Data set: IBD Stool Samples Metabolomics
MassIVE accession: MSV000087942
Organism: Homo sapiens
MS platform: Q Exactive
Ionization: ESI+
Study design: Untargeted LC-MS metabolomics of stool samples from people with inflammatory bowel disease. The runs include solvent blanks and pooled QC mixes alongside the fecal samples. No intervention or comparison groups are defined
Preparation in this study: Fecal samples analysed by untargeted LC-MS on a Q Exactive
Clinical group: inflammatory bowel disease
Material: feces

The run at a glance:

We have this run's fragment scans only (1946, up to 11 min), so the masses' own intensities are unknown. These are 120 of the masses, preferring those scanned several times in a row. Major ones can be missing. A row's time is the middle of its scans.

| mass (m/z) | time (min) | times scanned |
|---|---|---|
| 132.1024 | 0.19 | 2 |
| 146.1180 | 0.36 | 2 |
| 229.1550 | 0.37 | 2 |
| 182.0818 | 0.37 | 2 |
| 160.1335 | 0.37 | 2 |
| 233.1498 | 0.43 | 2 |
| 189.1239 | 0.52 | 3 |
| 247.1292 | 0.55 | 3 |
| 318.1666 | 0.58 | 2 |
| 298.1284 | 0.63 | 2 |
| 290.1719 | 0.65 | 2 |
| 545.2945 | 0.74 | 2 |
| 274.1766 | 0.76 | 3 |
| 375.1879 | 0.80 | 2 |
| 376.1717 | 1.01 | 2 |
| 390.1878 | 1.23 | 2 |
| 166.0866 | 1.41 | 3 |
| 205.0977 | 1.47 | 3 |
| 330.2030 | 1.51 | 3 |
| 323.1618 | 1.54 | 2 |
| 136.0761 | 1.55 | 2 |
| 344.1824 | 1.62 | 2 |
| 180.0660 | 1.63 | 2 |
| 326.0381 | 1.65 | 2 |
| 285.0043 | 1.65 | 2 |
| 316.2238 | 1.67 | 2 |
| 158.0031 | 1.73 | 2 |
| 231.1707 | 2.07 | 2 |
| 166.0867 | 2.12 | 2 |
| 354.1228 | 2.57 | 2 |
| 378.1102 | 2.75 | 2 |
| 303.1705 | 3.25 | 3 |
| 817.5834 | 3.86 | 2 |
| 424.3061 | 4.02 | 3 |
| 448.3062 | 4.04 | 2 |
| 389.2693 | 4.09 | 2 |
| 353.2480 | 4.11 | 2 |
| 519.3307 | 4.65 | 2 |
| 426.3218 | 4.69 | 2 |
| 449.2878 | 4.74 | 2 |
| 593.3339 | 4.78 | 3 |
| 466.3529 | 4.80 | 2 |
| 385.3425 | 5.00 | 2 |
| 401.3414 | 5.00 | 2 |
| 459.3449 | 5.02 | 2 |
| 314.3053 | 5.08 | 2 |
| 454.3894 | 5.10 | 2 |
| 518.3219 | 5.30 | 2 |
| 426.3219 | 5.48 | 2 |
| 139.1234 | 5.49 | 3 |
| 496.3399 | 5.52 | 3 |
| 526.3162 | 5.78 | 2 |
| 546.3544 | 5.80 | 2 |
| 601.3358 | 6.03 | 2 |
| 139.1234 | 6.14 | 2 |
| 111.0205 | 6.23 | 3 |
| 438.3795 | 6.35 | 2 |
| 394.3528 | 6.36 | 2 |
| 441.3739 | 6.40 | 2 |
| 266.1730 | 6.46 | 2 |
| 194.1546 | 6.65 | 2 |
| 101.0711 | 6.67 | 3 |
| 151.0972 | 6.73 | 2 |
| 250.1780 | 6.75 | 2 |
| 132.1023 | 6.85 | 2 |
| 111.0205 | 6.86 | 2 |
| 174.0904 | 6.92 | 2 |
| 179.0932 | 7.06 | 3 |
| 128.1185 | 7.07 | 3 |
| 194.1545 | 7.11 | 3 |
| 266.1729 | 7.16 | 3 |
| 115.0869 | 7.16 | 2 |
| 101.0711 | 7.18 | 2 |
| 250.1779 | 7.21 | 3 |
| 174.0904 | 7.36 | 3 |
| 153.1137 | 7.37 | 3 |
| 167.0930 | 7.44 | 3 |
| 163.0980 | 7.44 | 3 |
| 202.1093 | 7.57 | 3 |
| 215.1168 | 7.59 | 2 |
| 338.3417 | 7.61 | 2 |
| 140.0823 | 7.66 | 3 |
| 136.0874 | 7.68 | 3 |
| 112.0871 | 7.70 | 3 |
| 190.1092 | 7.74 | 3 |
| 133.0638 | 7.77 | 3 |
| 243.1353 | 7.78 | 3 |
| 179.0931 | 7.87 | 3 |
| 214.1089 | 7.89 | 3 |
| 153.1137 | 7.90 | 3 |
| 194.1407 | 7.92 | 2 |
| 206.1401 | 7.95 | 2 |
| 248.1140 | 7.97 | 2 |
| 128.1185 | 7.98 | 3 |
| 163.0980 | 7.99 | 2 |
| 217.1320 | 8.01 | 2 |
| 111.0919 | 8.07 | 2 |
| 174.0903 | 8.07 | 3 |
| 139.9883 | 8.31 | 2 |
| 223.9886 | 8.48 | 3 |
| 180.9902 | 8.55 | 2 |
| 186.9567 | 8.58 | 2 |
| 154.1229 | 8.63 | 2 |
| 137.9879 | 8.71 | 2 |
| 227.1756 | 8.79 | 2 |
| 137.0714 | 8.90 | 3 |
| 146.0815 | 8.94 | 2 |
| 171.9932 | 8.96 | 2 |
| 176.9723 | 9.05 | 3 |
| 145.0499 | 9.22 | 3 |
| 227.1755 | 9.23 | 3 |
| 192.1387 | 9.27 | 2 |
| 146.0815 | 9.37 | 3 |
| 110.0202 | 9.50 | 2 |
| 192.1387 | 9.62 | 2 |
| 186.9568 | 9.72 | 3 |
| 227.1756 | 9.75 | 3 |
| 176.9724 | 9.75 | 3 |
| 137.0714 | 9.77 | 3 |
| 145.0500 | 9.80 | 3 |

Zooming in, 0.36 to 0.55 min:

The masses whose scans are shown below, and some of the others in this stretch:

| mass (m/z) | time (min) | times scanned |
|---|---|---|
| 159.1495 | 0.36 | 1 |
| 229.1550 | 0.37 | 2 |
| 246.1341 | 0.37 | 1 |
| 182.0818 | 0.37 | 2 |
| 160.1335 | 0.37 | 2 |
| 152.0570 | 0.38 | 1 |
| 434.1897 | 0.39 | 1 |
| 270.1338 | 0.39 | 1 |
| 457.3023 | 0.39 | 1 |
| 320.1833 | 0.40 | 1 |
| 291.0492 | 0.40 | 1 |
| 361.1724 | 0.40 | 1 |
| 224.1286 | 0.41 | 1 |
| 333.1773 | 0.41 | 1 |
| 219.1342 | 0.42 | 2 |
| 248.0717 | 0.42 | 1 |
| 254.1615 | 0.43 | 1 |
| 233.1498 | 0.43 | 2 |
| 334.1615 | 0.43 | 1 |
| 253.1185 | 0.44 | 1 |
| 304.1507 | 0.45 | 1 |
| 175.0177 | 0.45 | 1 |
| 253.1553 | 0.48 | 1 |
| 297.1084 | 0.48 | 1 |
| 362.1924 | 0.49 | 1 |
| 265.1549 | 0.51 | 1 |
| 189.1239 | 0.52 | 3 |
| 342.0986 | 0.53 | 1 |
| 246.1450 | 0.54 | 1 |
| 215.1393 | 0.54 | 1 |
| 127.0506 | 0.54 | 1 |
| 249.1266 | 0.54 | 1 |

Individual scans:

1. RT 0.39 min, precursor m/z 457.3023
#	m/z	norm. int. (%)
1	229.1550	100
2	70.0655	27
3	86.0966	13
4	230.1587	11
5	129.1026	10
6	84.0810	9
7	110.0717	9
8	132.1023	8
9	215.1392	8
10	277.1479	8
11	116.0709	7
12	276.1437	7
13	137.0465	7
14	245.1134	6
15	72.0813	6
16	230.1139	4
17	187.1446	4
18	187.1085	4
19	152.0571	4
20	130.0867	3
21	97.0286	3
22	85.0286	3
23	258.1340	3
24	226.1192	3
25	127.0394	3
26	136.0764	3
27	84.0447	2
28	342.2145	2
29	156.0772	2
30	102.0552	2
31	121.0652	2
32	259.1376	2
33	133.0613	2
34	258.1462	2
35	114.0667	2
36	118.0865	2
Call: The ion is C22H41N4O6+. Confidence 0.98. Class: Carboxylic acids and derivatives.
Fragment ions: 245.1134 = C10H17N2O5+; 230.1139 = C9H16N3O4+; 229.1550 = C11H21N2O3+; 215.1392 = C10H19N2O3+; 187.1446 = C9H19N2O2+; 187.1085 = C8H15N2O3+; 137.0465 = C5H5N4O+; 132.1023 = C6H14NO2+; 129.1026 = C6H13N2O+; 116.0709 = C5H10NO2+; 110.0717 = C5H8N3+; 86.0966 = C5H12N+; 84.0810 = C5H10N+; 72.0813 = C4H10N+; 70.0655 = C4H8N+

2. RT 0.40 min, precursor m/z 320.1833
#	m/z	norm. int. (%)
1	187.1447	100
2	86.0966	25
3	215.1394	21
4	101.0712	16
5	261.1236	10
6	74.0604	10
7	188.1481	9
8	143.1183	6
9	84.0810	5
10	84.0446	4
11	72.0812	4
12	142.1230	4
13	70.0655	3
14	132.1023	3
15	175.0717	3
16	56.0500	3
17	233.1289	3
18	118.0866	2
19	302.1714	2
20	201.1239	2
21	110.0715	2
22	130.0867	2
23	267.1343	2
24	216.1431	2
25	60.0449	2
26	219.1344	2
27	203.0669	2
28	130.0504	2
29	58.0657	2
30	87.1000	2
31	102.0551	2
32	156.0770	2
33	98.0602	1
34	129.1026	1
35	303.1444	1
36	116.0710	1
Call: C13H26N3O6+; most likely C13H25N3O6 as [M+H]+. No structure assigned. Confidence 0.99.
Fragment ions: 215.1394 = C10H19N2O3+ (C3H7NO3 lost); 187.1447 = C9H19N2O2+ (C4H7NO4 lost); 143.1183 = C7H15N2O+ (C6H11NO5 lost); 101.0712 = C4H9N2O+; 86.0966 = C5H12N+; 84.0810 = C5H10N+; 84.0446 = C4H6NO+; 74.0604 = C3H8NO+
Candidates for C13H25N3O6 [M+H]+, with the chance of each: Thr-Leu-Ser, CC(C)CC(NC(=O)C(N)C(C)O)C(=O)NC(CO)C(=O)O: 0.06; Thr-Ile-Ser, CCC(C)C(NC(=O)C(N)C(C)O)C(=O)NC(CO)C(=O)O: 0.04; something else: 0.90

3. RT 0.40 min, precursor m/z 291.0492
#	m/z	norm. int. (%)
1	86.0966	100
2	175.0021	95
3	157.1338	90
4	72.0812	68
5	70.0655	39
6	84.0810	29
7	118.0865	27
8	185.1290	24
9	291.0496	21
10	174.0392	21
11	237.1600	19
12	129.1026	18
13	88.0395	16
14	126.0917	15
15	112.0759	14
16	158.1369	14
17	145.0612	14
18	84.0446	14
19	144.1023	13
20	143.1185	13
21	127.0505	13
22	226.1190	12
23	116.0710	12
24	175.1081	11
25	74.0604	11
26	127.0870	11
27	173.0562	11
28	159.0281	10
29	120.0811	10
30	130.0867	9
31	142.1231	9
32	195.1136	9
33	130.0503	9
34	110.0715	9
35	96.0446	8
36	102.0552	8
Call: Tentative composition C10H12KN4O4+. This scan alone may not settle the call. Confidence 0.74.
Fragment ions: 291.0496 = C10H12KN4O4+ precursor; 174.0392 = C4H6N4O4+•; 173.0562 = C6H9N2O4+ (C4H3KN2 lost); 145.0612 = C5H9N2O3+ (C5H3KN2O lost); 130.0503 = C5H8NO3+ (C5H4KN3O lost); 127.0870 = C6H11N2O+ (C4HKN2O3 lost); 127.0505 = C5H7N2O2+ (C5H5KN2O2 lost); 126.0917 = C7H12NO+ (C3KN3O3 lost); 120.0811 = C8H10N+ (C2H2KN3O4 lost); 116.0710 = C5H10NO2+ (C5H2KN3O2 lost); 112.0759 = C6H10NO+ (C4H2KN3O3 lost); 110.0715 = C5H8N3+ (C5H4KNO4 lost); 102.0552 = C4H8NO2+ (C6H4KN3O2 lost); 96.0446 = C5H6NO+ (C5H6KN3O3 lost); 88.0395 = C3H6NO2+; 84.0810 = C5H10N+; 84.0446 = C4H6NO+; 74.0604 = C3H8NO+; 72.0812 = C4H10N+; 70.0655 = C4H8N+

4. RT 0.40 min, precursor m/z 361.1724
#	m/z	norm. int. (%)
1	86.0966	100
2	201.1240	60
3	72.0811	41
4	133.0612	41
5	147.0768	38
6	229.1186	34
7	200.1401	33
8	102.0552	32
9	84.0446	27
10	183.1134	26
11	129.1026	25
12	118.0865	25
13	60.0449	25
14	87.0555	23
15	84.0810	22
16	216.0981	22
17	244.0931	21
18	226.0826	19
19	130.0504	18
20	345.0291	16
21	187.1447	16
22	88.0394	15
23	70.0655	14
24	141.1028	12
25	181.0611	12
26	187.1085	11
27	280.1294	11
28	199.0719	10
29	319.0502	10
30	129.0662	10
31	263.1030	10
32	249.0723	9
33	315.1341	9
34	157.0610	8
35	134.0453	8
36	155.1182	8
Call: C14H25N4O7+; most likely C14H24N4O7 as [M+H]+. No structure assigned. Confidence 0.97.
Fragment ions: 280.1294 = C13H18N3O4+; 263.1030 = C13H15N2O4+; 249.0723 = C8H13N2O7+ (C6H12N2 lost); 244.0931 = C9H14N3O5+ (C5H11NO2 lost); 229.1186 = C10H17N2O4+ (C4H8N2O3 lost); 226.0826 = C9H12N3O4+ (C5H13NO3 lost); 216.0981 = C8H14N3O4+ (C6H11NO3 lost); 201.1240 = C9H17N2O3+ (C5H8N2O4 lost); 200.1401 = C9H18N3O2+ (C5H7NO5 lost); 199.0719 = C8H11N2O4+ (C6H14N2O3 lost); 187.1447 = C9H19N2O2+ (C5H6N2O5 lost); 187.1085 = C8H15N2O3+ (C6H10N2O4 lost); 183.1134 = C9H15N2O2+ (C5H10N2O5 lost); 181.0611 = C8H9N2O3+ (C6H16N2O4 lost); 157.0610 = C6H9N2O3+; 155.1182 = C8H15N2O+; 147.0768 = C5H11N2O3+; 141.1028 = C7H13N2O+; 134.0453 = C4H8NO4+; 133.0612 = C4H9N2O3+; 130.0504 = C5H8NO3+; 129.1026 = C6H13N2O+; 129.0662 = C5H9N2O2+; 118.0865 = C5H12NO2+; 102.0552 = C4H8NO2+; 88.0394 = C3H6NO2+; 87.0555 = C3H7N2O+; 86.0966 = C5H12N+; 84.0810 = C5H10N+; 84.0446 = C4H6NO+; 72.0811 = C4H10N+; 70.0655 = C4H8N+; 60.0449 = C2H6NO+
Candidates for C14H24N4O7 [M+H]+, with the chance of each: Glu-Val-Asn, CC(C)C(NC(=O)C(N)CCC(=O)O)C(=O)NC(CC(N)=O)C(=O)O: 0.09; Glu-Asn-Val, CC(C)C(NC(=O)C(CC(N)=O)NC(=O)C(N)CCC(=O)O)C(=O)O: 0.03; something else: 0.88

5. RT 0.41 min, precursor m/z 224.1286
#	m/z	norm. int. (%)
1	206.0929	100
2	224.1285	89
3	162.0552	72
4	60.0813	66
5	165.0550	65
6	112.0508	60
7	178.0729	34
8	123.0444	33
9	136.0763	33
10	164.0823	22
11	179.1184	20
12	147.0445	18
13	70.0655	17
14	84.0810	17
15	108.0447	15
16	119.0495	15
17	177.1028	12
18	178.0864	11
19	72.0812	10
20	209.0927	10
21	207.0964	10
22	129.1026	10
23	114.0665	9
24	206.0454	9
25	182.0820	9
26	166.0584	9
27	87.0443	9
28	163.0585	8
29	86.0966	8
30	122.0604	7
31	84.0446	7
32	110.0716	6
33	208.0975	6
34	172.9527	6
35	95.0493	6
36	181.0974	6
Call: Tentative composition C12H18NO3+. This scan alone may not settle the call. Confidence 0.78.
Fragment ions: 224.1285 = C12H18NO3+ precursor; 182.0820 = C9H12NO3+ (C3H6 lost); 178.0864 = C10H12NO2+ (C2H6O lost); 165.0550 = C9H9O3+ (C3H9N lost); 162.0552 = C9H8NO2+; 147.0445 = C9H7O2+; 136.0763 = C8H10NO+ (C4H8O2 lost); 123.0444 = C7H7O2+ (C5H11NO lost); 122.0604 = C7H8NO+ (C5H10O2 lost); 119.0495 = C8H7O+ (C4H11NO2 lost); 108.0447 = C6H6NO+ (C6H12O2 lost); 95.0493 = C6H7O+ (C6H11NO2 lost); 87.0443 = C4H7O2+ (C8H11NO lost); 86.0966 = C5H12N+ (C7H6O3 lost); 84.0810 = C5H10N+ (C7H8O3 lost); 84.0446 = C4H6NO+ (C8H12O2 lost); 72.0812 = C4H10N+ (C8H8O3 lost); 70.0655 = C4H8N+ (C8H10O3 lost); 60.0813 = C3H10N+ (C9H8O3 lost)

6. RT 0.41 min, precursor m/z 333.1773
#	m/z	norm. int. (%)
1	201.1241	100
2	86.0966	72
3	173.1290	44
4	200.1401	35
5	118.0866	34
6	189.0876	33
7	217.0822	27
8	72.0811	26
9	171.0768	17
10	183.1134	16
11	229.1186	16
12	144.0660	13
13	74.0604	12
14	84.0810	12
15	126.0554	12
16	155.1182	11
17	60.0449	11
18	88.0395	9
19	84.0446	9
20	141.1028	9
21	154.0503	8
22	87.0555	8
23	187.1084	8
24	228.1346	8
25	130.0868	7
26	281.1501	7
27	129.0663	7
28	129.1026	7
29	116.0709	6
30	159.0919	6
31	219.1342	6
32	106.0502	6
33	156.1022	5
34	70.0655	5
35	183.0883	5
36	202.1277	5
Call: C13H25N4O6+; most likely C13H24N4O6 as [M+H]+. No structure assigned. Confidence 0.96.
Fragment ions: 229.1186 = C10H17N2O4+ (C3H8N2O2 lost); 228.1346 = C10H18N3O3+ (C3H7NO3 lost); 219.1342 = C9H19N2O4+ (C4H6N2O2 lost); 217.0822 = C8H13N2O5+ (C5H12N2O lost); 201.1241 = C9H17N2O3+ (C4H8N2O3 lost); 200.1401 = C9H18N3O2+ (C4H7NO4 lost); 189.0876 = C7H13N2O4+ (C6H12N2O2 lost); 187.1084 = C8H15N2O3+ (C5H10N2O3 lost); 183.1134 = C9H15N2O2+ (C4H10N2O4 lost); 183.0883 = C7H11N4O2+ (C6H14O4 lost); 173.1290 = C8H17N2O2+ (C5H8N2O4 lost); 171.0768 = C7H11N2O3+ (C6H14N2O3 lost); 159.0919 = C10H11N2+; 156.1022 = C8H14NO2+ (C5H11N3O4 lost); 155.1182 = C8H15N2O+ (C5H10N2O5 lost); 154.0503 = C7H8NO3+ (C6H17N3O3 lost); 144.0660 = C6H10NO3+ (C7H15N3O3 lost); 141.1028 = C7H13N2O+ (C6H12N2O5 lost); 130.0868 = C6H12NO2+; 129.1026 = C6H13N2O+; 129.0663 = C5H9N2O2+; 126.0554 = C6H8NO2+; 118.0866 = C5H12NO2+; 116.0709 = C5H10NO2+; 106.0502 = C3H8NO3+; 88.0395 = C3H6NO2+; 87.0555 = C3H7N2O+; 86.0966 = C5H12N+; 84.0810 = C5H10N+; 84.0446 = C4H6NO+; 74.0604 = C3H8NO+; 72.0811 = C4H10N+; 70.0655 = C4H8N+; 60.0449 = C2H6NO+

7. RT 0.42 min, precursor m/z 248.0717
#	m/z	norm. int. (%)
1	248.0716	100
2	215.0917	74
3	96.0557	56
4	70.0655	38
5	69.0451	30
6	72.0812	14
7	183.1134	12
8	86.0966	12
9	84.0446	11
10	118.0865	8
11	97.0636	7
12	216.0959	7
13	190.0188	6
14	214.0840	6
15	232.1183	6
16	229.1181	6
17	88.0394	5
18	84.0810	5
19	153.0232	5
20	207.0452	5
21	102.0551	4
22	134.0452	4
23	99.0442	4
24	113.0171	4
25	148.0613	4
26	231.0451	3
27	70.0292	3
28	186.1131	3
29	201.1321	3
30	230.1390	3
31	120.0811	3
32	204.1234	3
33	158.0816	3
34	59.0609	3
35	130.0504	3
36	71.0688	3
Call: C9H10N7S+; most likely C9H9N7S as [M+H]+. No structure assigned. Confidence 0.99.
Fragment ions: 248.0716 = C9H10N7S+ precursor; 231.0451 = C9H7N6S+ (NH3 lost); 215.0917 = C9H9N7+•; 214.0840 = C9H8N7+ (H2S lost); 207.0452 = C7H7N6S+ (C2H3N lost); 190.0188 = C7H4N5S+ (C2H6N2 lost); 153.0232 = C5H5N4S+ (C4H5N3 lost); 148.0613 = C6H6N5+ (C3H4N2S lost); 113.0171 = C4H5N2S+ (C5H5N5 lost); 96.0557 = C4H6N3+ (C5H4N4S lost); 69.0451 = C3H5N2+ (C6H5N5S lost)
Candidates for C9H9N7S [M+H]+, with the chance of each: 1-methyl-3-(7H-purin-6-ylsulfanyl)pyrazol-4-amine, Cn1cc(N)c(Sc2ncnc3nc[nH]c23)n1: 0.15; 2-methyl-4-(7H-purin-6-ylsulfanyl)-1H-imidazol-5-amine, Cc1nc(Sc2ncnc3nc[nH]c23)c(N)[nH]1: 0.08; something else: 0.77

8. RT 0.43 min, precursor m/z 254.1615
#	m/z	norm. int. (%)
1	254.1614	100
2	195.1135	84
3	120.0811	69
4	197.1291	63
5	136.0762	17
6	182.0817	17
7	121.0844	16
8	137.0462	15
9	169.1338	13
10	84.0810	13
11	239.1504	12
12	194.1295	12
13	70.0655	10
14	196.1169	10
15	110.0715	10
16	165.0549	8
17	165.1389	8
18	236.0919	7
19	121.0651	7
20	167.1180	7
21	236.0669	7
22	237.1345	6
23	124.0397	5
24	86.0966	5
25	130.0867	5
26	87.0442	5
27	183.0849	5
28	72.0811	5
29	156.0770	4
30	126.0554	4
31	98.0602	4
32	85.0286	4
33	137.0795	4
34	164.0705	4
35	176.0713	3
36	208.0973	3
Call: Tentative composition C11H20N5O2+. This scan alone may not settle the call. Confidence 0.69.
Fragment ions: 254.1614 = C11H20N5O2+ precursor; 237.1345 = C11H17N4O2+ (NH3 lost); 197.1291 = C10H17N2O2+ (CH3N3 lost); 195.1135 = C10H15N2O2+ (CH5N3 lost); 194.1295 = C10H16N3O+ (CH4N2O lost); 169.1338 = C9H17N2O+ (C2H3N3O lost); 167.1180 = C9H15N2O+ (C2H5N3O lost); 165.1389 = C10H17N2+ (CH3N3O2 lost); 164.0705 = C9H10NO2+ (C2H10N4 lost); 156.0770 = C6H10N3O2+ (C5H10N2 lost); 137.0462 = C5H5N4O+ (C6H15NO lost); 136.0762 = C8H10NO+ (C3H10N4O lost); 130.0867 = C6H12NO2+ (C5H8N4 lost); 126.0554 = C6H8NO2+ (C5H12N4 lost); 124.0397 = C6H6NO2+ (C5H14N4 lost); 121.0651 = C8H9O+ (C3H11N5O lost); 120.0811 = C8H10N+ (C3H10N4O2 lost); 110.0715 = C5H8N3+ (C6H12N2O2 lost); 98.0602 = C5H8NO+ (C6H12N4O lost); 87.0442 = C4H7O2+ (C7H13N5 lost); 86.0966 = C5H12N+ (C6H8N4O2 lost); 85.0286 = C4H5O2+ (C7H15N5 lost); 84.0810 = C5H10N+ (C6H10N4O2 lost); 72.0811 = C4H10N+ (C7H10N4O2 lost); 70.0655 = C4H8N+ (C7H12N4O2 lost)
Candidates for C11H19N5O2 [M+H]+, with the chance of each: Verpacamide A, NC(N)=NCCCC1NC(=O)C2CCCN2C1=O: 0.25; something else: 0.75

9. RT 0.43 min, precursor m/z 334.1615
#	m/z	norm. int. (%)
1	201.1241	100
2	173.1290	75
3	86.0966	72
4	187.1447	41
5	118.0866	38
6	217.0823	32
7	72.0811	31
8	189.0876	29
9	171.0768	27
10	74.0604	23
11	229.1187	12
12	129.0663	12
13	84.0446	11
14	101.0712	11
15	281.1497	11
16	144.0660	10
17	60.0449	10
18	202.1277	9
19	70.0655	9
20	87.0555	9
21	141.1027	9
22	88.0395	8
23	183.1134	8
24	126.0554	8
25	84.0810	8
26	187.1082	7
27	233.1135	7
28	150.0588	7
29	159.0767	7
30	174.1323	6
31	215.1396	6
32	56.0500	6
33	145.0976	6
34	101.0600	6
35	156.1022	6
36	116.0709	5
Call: C13H24N3O7+; most likely C13H23N3O7 as [M+H]+. No structure assigned. Confidence 0.99.
Fragment ions: 233.1135 = C9H17N2O5+ (C4H7NO2 lost); 229.1187 = C10H17N2O4+ (C3H7NO3 lost); 217.0823 = C8H13N2O5+ (C5H11NO2 lost); 215.1396 = C10H19N2O3+ (C3H5NO4 lost); 201.1241 = C9H17N2O3+ (C4H7NO4 lost); 189.0876 = C7H13N2O4+ (C6H11NO3 lost); 187.1447 = C9H19N2O2+ (C4H5NO5 lost); 187.1082 = C8H15N2O3+ (C5H9NO4 lost); 183.1134 = C9H15N2O2+ (C4H9NO5 lost); 173.1290 = C8H17N2O2+ (C5H7NO5 lost); 171.0768 = C7H11N2O3+ (C6H13NO4 lost); 159.0767 = C6H11N2O3+ (C7H13NO4 lost); 156.1022 = C8H14NO2+ (C5H10N2O5 lost); 145.0976 = C6H13N2O2+ (C7H11NO5 lost); 144.0660 = C6H10NO3+ (C7H14N2O4 lost); 141.1027 = C7H13N2O+ (C6H11NO6 lost); 129.0663 = C5H9N2O2+; 126.0554 = C6H8NO2+; 118.0866 = C5H12NO2+; 116.0709 = C5H10NO2+; 101.0712 = C4H9N2O+; 101.0600 = C5H9O2+; 88.0395 = C3H6NO2+; 87.0555 = C3H7N2O+; 86.0966 = C5H12N+; 84.0810 = C5H10N+; 84.0446 = C4H6NO+; 74.0604 = C3H8NO+; 72.0811 = C4H10N+; 70.0655 = C4H8N+; 60.0449 = C2H6NO+; 56.0500 = C3H6N+

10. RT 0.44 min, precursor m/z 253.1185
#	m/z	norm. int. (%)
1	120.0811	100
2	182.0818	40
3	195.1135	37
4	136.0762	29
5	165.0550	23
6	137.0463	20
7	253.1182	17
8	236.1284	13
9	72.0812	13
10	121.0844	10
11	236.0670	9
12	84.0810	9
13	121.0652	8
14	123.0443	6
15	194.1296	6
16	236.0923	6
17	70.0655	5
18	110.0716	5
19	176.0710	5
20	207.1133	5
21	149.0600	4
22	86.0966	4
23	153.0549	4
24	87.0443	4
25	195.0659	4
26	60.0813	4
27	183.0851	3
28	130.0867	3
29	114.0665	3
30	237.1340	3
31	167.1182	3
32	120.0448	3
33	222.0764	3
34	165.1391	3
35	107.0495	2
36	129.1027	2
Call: C12H17N2O4+; most likely C12H16N2O4 as [M+H]+. No structure assigned. Confidence 0.98.
Fragment ions: 253.1182 = C12H17N2O4+ precursor; 236.0923 = C12H14NO4+ (NH3 lost); 207.1133 = C11H15N2O2+ (CH2O2 lost); 195.1135 = C10H15N2O2+ (C2H2O2 lost); 182.0818 = C9H12NO3+ (C3H5NO lost); 176.0710 = C10H10NO2+ (C2H7NO2 lost); 165.0550 = C9H9O3+ (C3H8N2O lost); 149.0600 = C9H9O2+ (C3H8N2O2 lost); 136.0762 = C8H10NO+ (C4H7NO3 lost); 123.0443 = C7H7O2+ (C5H10N2O2 lost); 121.0652 = C8H9O+ (C4H8N2O3 lost); 120.0811 = C8H10N+ (C4H7NO4 lost); 86.0966 = C5H12N+ (C7H5NO4 lost); 84.0810 = C5H10N+ (C7H7NO4 lost); 72.0812 = C4H10N+ (C8H7NO4 lost); 70.0655 = C4H8N+ (C8H9NO4 lost)
Candidates for C12H16N2O4 [M+H]+, with the chance of each: CC(N)C(=O)NC(Cc1ccc(O)cc1)C(=O)O: 0.47; CNCC(=O)NC(Cc1ccc(O)cc1)C(=O)O: 0.14; something else: 0.39

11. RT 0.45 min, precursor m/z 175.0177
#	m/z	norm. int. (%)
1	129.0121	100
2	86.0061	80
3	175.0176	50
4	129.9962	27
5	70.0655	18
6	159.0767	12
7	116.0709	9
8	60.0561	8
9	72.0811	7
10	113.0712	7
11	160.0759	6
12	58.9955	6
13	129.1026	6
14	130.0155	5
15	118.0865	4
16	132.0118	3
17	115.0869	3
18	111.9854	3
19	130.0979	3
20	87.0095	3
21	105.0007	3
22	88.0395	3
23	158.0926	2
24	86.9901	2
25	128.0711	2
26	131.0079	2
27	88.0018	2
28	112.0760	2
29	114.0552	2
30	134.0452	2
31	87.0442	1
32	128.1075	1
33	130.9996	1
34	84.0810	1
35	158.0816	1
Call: Tentative composition C5H7N2O3S+. Confidence 0.70.
Fragment ions: 175.0176 = C5H7N2O3S+ precursor; 129.9962 = C4H4NO2S+ (CH3NO lost); 129.0121 = C4H5N2OS+ (CH2O2 lost); 86.0061 = C3H4NS+ (C2H3NO3 lost); 58.9955 = C2H3S+ (C3H4N2O3 lost)

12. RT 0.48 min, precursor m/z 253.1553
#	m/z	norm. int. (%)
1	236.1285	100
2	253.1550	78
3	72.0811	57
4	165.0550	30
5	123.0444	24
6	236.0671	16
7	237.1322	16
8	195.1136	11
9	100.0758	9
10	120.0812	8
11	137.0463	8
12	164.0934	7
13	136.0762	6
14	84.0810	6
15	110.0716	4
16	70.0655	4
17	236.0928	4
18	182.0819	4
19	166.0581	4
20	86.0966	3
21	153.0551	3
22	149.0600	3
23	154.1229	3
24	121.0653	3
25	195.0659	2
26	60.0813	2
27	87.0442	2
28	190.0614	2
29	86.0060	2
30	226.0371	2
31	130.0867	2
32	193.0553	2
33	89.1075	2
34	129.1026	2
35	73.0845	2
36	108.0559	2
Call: [M+H]+ of C13H20N2O3, probably N-(4-aminobutyl)-3-(3,4-dihydroxyphenyl)propanimidic acid, NCCCCNC(=O)CCc1ccc(O)c(O)c1. Confidence 0.72. Class: Phenols.
Fragment ions: 253.1550 = C13H21N2O3+ precursor; 236.1285 = C13H18NO3+ (NH3 lost); 195.1136 = C10H15N2O2+ (C3H6O lost); 165.0550 = C9H9O3+ from *C(=O)CCc1ccc(O)c(O)c1; 136.0762 = C8H10NO+ (C5H11NO2 lost); 123.0444 = C7H7O2+ from *Cc1ccc(O)c(O)c1; 120.0812 = C8H10N+ (C5H11NO3 lost); 100.0758 = C5H10NO+ (C8H11NO2 lost); 84.0810 = C5H10N+ (C8H11NO3 lost); 72.0811 = C4H10N+ from *CCCCN
Candidates for C13H20N2O3 [M+H]+, with the chance of each: N-(4-aminobutyl)-3-(3,4-dihydroxyphenyl)propanimidic acid, NCCCCNC(=O)CCc1ccc(O)c(O)c1: 0.72; something else: 0.28

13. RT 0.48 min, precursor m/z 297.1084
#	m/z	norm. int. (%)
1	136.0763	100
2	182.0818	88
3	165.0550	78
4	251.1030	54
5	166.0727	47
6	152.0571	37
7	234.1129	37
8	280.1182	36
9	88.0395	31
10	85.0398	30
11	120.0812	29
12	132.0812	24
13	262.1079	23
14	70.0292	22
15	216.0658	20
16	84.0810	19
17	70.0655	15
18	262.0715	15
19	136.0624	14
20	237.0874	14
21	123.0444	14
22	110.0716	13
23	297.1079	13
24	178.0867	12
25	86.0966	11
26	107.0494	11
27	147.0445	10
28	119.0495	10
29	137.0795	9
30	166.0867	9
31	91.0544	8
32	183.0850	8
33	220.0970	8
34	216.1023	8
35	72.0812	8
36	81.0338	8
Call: [M+H]+ of C13H16N2O6; probably Aspartyltyrosine, NC(CC(=O)O)C(=O)NC(Cc1ccc(O)cc1)C(=O)O or a near isomer. Confidence 0.74. Class: Carboxylic acids and derivatives.
Fragment ions: 297.1079 = C13H17N2O6+ precursor; 262.0715 = C13H12NO5+ (H2O + NH3 lost); 251.1030 = C12H15N2O4+ (CH2O2 lost); 237.0874 = C11H13N2O4+ (C2H4O2 lost); 220.0970 = C12H14NO3+ (CH3NO3 lost); 216.0658 = C12H10NO3+; 182.0818 = C9H12NO3+ (C4H5NO3 lost); 178.0867 = C10H12NO2+ (C3H5NO4 lost); 166.0867 = C9H12NO2+ (C4H5NO4 lost); 165.0550 = C9H9O3+ (C4H8N2O3 lost); 147.0445 = C9H7O2+ (C4H10N2O4 lost); 136.0763 = C8H10NO+ (C5H7NO5 lost); 132.0812 = C9H10N+ (C4H7NO6 lost); 123.0444 = C7H7O2+ (C6H10N2O4 lost); 120.0812 = C8H10N+ (C5H7NO6 lost); 119.0495 = C8H7O+ (C5H10N2O5 lost); 107.0494 = C7H7O+ (C6H10N2O5 lost); 91.0544 = C7H7+; 88.0395 = C3H6NO2+; 86.0966 = C5H12N+; 85.0398 = C3H5N2O+; 84.0810 = C5H10N+; 81.0338 = C5H5O+; 72.0812 = C4H10N+; 70.0655 = C4H8N+; 70.0292 = C3H4NO+

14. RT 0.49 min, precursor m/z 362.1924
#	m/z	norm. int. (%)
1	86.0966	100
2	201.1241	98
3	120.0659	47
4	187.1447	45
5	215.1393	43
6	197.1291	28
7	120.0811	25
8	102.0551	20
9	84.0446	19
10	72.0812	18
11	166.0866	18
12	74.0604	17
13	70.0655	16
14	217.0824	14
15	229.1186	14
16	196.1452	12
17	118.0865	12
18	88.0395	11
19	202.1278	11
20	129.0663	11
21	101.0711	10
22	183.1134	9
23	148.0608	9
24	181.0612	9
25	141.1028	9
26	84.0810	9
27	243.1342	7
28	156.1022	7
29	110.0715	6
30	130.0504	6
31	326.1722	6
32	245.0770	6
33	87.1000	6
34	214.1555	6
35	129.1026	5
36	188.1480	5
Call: C15H28N3O7+; most likely C15H27N3O7 as [M+H]+. No structure assigned. Confidence 1.00.
Fragment ions: 326.1722 = C15H24N3O5+ (2 H2O lost); 245.0770 = C9H13N2O6+ (C6H15NO lost); 243.1342 = C11H19N2O4+ (C4H9NO3 lost); 229.1186 = C10H17N2O4+ (C5H11NO3 lost); 217.0824 = C8H13N2O5+ (C7H15NO2 lost); 215.1393 = C10H19N2O3+ (C5H9NO4 lost); 214.1555 = C10H20N3O2+ (C5H8O5 lost); 201.1241 = C9H17N2O3+ (C6H11NO4 lost); 197.1291 = C10H17N2O2+ (C5H11NO5 lost); 196.1452 = C10H18N3O+ (C5H10O6 lost); 187.1447 = C9H19N2O2+ (C6H9NO5 lost); 183.1134 = C9H15N2O2+ (C6H13NO5 lost); 181.0612 = C8H9N2O3+; 166.0866 = C9H12NO2+ (C6H16N2O5 lost); 156.1022 = C8H14NO2+; 148.0608 = C5H10NO4+; 141.1028 = C7H13N2O+; 130.0504 = C5H8NO3+; 129.1026 = C6H13N2O+; 129.0663 = C5H9N2O2+; 120.0811 = C8H10N+; 120.0659 = C4H10NO3+; 118.0865 = C5H12NO2+; 110.0715 = C5H8N3+; 102.0551 = C4H8NO2+; 101.0711 = C4H9N2O+; 88.0395 = C3H6NO2+; 86.0966 = C5H12N+; 84.0810 = C5H10N+; 84.0446 = C4H6NO+; 74.0604 = C3H8NO+; 72.0812 = C4H10N+; 70.0655 = C4H8N+

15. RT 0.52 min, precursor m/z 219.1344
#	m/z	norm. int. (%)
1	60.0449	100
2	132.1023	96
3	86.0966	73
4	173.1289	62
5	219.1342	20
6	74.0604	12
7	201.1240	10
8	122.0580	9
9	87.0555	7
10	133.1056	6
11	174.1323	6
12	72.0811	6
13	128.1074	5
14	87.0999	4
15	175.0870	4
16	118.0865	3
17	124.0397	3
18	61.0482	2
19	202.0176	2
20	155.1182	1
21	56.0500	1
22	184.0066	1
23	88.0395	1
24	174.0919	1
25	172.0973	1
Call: Serylleucine, C9H18N2O4, [M+H]+, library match (level 2). SMILES OCC(N)C(=O)NC(CC(C)C)C(=O)O The isomer Ser-Ile (CCC(C)C(NC(=O)C(N)CO)C(=O)O) fits about as well.
Fragment ions: 219.1342 = C9H19N2O4+ precursor; 201.1240 = C9H17N2O3+ (H2O lost); 173.1289 = C8H17N2O2+ (CH2O2 lost); 172.0973 = C8H14NO3+ (CH5NO lost); 155.1182 = C8H15N2O+ (CH2O2 + H2O lost); 132.1023 = C6H14NO2+ (C3H5NO2 lost); 128.1074 = C7H14NO+ (C2H5NO3 lost); 87.0555 = C3H7N2O+ (C6H12O3 lost); 86.0966 = C5H12N+ (C4H7NO4 lost); 74.0604 = C3H8NO+ (C6H11NO3 lost); 72.0811 = C4H10N+ (C5H9NO4 lost); 60.0449 = C2H6NO+ (C7H13NO3 lost)

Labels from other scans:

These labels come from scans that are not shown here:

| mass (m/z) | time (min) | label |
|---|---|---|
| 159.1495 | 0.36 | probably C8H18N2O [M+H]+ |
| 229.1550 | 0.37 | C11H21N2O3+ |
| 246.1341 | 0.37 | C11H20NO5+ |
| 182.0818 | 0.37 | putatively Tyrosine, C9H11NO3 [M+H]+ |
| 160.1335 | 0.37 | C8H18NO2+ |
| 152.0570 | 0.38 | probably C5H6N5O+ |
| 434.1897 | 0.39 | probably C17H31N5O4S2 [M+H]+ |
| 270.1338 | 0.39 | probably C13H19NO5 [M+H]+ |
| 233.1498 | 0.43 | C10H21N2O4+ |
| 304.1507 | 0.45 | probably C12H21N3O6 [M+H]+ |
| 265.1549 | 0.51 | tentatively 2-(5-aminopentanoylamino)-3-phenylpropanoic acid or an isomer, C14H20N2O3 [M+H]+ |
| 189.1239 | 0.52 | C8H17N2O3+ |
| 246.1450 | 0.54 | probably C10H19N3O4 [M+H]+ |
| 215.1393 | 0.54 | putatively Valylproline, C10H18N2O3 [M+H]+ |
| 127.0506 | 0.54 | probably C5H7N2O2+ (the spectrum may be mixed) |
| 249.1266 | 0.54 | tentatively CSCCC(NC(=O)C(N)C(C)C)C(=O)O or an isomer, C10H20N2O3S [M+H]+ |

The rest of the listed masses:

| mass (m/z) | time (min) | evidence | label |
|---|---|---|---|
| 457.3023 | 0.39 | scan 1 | C22H41N4O6+ |
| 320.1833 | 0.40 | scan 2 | probably C13H25N3O6 [M+H]+ |
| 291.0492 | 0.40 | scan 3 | tentatively C10H12KN4O4+ |
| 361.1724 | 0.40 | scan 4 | probably C14H24N4O7 [M+H]+ |
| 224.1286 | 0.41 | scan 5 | tentatively C12H18NO3+ |
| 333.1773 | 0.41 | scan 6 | probably C13H24N4O6 [M+H]+ |
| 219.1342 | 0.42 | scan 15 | putatively Serylleucine or an isomer, C9H18N2O4 [M+H]+ |
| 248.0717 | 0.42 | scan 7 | probably C9H9N7S [M+H]+ |
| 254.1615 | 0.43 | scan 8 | tentatively C11H20N5O2+ |
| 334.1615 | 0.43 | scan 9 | probably C13H23N3O7 [M+H]+ |
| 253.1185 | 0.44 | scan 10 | probably C12H16N2O4 [M+H]+ |
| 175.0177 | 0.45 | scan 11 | tentatively C5H7N2O3S+ |
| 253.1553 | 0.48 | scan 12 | likely N-(4-aminobutyl)-3-(3,4-dihydroxyphenyl)propanimidic acid, C13H20N2O3 [M+H]+ |
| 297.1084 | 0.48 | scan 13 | likely Aspartyltyrosine or an isomer, C13H16N2O6 [M+H]+ |
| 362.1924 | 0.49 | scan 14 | probably C15H27N3O7 [M+H]+ |
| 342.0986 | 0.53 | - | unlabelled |